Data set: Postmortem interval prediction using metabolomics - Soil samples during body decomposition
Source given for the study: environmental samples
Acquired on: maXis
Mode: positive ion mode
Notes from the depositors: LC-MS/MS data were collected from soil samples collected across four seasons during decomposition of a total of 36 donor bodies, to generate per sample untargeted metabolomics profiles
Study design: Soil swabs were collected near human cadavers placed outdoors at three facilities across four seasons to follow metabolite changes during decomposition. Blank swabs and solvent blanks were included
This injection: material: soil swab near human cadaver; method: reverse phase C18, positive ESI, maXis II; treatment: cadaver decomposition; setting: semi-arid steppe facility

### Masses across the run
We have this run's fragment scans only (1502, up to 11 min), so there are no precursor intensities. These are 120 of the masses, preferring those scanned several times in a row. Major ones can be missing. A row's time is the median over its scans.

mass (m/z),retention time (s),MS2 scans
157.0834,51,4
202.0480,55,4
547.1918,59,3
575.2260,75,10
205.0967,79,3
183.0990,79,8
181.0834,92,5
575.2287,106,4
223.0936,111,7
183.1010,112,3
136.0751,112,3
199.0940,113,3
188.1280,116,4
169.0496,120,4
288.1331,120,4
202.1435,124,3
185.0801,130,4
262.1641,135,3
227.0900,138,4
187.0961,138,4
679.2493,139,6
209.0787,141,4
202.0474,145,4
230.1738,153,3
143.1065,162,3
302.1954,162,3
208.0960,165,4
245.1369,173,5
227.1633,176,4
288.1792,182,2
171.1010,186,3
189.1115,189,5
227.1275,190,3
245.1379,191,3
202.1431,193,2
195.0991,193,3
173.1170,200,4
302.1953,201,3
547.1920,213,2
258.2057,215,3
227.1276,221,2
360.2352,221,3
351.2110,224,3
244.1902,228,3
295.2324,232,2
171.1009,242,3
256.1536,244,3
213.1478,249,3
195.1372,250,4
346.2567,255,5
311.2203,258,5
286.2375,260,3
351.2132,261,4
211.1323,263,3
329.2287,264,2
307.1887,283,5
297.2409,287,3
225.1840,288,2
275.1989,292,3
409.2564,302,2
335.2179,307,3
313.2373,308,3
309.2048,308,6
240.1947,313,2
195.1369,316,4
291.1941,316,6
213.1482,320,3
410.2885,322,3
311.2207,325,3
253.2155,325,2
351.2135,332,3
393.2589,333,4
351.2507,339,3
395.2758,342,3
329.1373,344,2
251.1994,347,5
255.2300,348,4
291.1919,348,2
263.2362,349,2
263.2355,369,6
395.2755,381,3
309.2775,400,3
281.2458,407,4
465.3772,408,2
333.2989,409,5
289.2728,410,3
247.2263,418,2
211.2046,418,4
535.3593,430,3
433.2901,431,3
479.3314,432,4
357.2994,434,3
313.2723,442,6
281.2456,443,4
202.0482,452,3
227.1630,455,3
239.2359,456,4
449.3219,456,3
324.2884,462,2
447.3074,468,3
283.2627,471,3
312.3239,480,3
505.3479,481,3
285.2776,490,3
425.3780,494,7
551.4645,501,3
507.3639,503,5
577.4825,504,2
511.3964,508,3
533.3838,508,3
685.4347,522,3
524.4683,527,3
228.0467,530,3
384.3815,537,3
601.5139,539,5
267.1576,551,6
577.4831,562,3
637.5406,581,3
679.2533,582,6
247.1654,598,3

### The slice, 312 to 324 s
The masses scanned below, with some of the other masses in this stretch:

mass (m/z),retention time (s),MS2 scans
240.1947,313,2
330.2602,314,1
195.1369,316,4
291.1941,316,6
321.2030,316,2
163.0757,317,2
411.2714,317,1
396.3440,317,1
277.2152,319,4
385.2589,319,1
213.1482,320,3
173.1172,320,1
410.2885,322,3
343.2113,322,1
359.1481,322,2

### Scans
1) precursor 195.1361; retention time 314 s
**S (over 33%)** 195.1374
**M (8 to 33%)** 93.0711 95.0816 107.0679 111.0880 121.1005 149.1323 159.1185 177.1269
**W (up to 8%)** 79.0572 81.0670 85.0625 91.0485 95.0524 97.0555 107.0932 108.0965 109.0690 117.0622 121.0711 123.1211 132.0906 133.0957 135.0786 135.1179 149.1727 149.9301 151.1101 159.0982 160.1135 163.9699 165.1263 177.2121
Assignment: Fragment formulas: 177.1269 C12H17O+, 159.1185 C12H15+, 149.1323 C11H17+. Ion formula C12H19O2+; adduct and structure open.

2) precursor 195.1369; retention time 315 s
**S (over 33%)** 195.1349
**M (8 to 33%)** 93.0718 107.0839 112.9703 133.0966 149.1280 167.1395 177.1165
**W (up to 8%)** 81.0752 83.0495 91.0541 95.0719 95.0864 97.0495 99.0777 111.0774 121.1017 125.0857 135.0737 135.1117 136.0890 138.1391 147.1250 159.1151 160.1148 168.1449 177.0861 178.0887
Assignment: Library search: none. No confident formula. Precursor loses 2 H2O to 159.1151. Small ions: 121.1017 C9H13+, 95.0864 C7H11+.

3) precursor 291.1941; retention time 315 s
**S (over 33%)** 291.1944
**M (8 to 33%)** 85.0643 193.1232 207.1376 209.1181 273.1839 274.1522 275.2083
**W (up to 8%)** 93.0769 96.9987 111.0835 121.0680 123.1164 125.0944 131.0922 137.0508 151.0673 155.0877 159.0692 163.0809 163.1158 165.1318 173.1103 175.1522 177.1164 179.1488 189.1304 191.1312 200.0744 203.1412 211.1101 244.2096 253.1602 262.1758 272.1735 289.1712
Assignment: Assigned ions: 273.1839 C18H25O2+, 209.1181 C12H17O3+, 207.1376 C13H19O2+, 193.1232 C12H17O2+, 125.0944 C8H13O+, 85.0643 C5H9O+. Tentative composition C18H27O3+.

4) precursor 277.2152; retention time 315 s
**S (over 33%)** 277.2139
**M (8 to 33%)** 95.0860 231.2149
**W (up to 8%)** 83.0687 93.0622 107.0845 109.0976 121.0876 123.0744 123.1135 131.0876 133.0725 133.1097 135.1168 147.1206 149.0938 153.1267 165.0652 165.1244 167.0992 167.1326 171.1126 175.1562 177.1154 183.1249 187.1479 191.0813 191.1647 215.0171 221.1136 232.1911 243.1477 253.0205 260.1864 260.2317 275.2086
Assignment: Assigned ions: 153.1267 C10H17O+, 135.1168 C10H15+, 107.0845 C8H11+, 95.0860 C7H11+. Tentative composition C18H29O2+.

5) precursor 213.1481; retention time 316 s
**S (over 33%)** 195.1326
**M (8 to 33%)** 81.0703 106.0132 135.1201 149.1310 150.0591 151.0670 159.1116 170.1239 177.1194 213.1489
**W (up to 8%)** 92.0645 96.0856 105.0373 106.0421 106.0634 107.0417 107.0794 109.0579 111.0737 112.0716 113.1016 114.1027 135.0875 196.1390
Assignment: Ion formula C12H21O3+; adduct and structure open. This scan alone may not settle the call. Some main peaks are unassigned, so the spectrum may be mixed.

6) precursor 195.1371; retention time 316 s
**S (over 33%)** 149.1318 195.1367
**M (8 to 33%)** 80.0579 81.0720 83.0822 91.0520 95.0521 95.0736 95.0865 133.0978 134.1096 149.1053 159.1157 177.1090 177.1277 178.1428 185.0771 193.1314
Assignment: Peaks explained: 177.1277 C12H17O+, 159.1157 C12H15+, 149.1318 C11H17+, 95.0865 C7H11+. Ion formula C12H19O2+; adduct and structure open.

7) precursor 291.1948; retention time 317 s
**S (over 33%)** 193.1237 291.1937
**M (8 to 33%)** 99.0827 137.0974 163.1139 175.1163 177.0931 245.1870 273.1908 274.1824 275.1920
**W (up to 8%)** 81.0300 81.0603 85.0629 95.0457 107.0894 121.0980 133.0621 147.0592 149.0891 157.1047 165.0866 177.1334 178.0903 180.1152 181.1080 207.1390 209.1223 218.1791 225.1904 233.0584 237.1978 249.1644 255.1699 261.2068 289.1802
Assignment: Tentative composition C18H27O3+. This scan alone may not settle the call.

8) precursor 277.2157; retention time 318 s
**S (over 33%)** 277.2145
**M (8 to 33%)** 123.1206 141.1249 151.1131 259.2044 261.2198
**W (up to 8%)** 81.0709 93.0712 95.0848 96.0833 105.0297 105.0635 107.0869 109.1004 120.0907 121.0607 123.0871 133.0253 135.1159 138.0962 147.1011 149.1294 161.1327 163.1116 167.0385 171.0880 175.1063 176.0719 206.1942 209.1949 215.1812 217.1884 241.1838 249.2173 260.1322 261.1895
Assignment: Fragments: 259.2044 C18H27O+, 161.1327 C12H17+, 151.1131 C10H15O+, 95.0848 C7H11+. Ion formula C18H29O2+; adduct and structure open.

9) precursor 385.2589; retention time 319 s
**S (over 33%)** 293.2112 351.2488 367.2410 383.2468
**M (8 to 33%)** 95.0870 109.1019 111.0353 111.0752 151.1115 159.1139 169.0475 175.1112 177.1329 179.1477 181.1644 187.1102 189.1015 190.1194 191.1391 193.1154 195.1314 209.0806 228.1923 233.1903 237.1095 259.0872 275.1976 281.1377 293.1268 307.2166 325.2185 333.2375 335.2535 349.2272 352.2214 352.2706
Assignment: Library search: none. No confident formula. Small ions: 109.1019 C8H13+, 95.0870 C7H11+.

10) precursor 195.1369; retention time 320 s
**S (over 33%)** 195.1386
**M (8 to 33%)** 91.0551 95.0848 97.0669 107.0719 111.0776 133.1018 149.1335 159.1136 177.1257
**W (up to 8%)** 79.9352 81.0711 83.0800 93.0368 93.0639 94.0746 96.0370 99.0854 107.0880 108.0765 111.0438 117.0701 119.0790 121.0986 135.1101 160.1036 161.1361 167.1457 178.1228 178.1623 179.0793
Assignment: Assigned ions: 177.1257 C12H17O+, 149.1335 C11H17+, 133.1018 C10H13+, 95.0848 C7H11+. Ion C12H19O2+, likely [M+H]+ of C12H18O2; structure open.

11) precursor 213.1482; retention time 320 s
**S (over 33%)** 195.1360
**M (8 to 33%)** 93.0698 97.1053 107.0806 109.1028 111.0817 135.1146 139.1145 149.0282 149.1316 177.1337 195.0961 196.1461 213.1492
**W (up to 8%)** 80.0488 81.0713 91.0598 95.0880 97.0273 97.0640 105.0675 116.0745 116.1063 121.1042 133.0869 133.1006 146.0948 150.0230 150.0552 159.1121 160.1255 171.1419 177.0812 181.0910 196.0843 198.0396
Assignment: Fragments: 195.1360 C12H19O2+, 149.1316 C11H17+, 109.1028 C8H13+, 93.0698 C7H9+. Ion formula C12H21O3+; adduct and structure open.

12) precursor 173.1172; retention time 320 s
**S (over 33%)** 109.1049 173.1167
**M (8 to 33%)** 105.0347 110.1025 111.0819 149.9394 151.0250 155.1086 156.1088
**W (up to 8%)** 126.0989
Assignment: Tentative composition C9H17O3+. This scan alone may not settle the call.

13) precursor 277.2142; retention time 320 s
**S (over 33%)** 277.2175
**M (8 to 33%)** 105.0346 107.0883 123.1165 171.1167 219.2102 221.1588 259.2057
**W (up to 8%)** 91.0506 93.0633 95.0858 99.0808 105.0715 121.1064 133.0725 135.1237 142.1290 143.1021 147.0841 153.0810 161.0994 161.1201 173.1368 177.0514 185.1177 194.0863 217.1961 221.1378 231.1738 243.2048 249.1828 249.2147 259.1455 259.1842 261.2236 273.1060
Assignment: Ion formula C18H29O2+; adduct and structure open. This scan alone may not settle the call.

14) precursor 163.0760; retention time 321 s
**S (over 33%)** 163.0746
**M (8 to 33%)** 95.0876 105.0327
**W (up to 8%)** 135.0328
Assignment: Ion C10H11O2+, likely [M+H]+ of C10H10O2; structure open. This scan alone may not settle the call.
Structure candidates, most likely first: Benzoylacetone, CC(=O)CC(=O)c1ccccc1 as [M+H]+ (0.39); Allyl benzoate, C=CCOC(=O)c1ccccc1 as [M+H]+ (0.31); 3-hydroxypropyl benzoate, O=C(OCCCO)c1ccccc1 as [M+H-H2O]+ (0.03); something else (0.27)

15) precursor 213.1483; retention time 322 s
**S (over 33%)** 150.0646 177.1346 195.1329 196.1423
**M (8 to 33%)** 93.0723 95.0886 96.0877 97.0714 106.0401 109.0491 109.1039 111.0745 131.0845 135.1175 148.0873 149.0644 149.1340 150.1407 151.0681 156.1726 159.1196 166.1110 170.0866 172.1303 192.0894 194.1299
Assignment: Ion formula C12H21O3+; adduct and structure open. This scan alone may not settle the call. Some main peaks are unassigned, so the spectrum may be mixed.

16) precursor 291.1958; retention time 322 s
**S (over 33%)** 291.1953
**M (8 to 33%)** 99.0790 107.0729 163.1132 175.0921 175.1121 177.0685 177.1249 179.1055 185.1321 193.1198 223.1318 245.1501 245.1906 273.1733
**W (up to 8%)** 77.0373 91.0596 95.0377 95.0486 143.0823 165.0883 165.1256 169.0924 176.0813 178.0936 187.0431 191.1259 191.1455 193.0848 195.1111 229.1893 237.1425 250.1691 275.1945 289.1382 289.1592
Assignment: Fragments: 223.1318 C13H19O3+, 99.0790 C6H11O+. Tentative composition C18H27O3+.

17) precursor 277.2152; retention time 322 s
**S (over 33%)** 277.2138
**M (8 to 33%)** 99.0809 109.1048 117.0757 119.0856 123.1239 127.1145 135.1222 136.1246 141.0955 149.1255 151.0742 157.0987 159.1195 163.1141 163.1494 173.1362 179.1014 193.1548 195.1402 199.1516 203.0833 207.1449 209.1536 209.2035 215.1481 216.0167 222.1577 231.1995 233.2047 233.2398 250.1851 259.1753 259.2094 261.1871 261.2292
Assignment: Assigned product ions: 261.1871 C17H25O2+, 195.1402 C12H19O2+, 163.1494 C12H19+, 151.0742 C9H11O2+, 119.0856 C9H11+, 99.0809 C6H11O+. Tentative composition C18H29O2+. Some main peaks are unassigned, so the spectrum may be mixed.

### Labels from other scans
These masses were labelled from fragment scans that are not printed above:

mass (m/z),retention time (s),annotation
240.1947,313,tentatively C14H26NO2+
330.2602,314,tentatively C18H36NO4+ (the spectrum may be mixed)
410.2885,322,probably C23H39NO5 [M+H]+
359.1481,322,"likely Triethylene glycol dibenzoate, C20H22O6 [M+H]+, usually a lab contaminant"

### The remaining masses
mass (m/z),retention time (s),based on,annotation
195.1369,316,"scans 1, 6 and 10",probably C12H18O2 [M+H]+
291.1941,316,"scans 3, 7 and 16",tentatively C18H27O3+
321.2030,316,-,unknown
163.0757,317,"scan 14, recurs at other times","probably C10H10O2 [M+H]+ (perhaps background, or a peak's tail)"
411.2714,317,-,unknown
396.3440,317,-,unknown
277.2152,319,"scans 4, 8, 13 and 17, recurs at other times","tentatively C18H29O2+ (perhaps background, or a peak's tail)"
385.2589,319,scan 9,unknown
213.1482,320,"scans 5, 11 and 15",probably C12H21O3+ (the spectrum may be mixed)
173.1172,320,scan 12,tentatively C9H17O3+
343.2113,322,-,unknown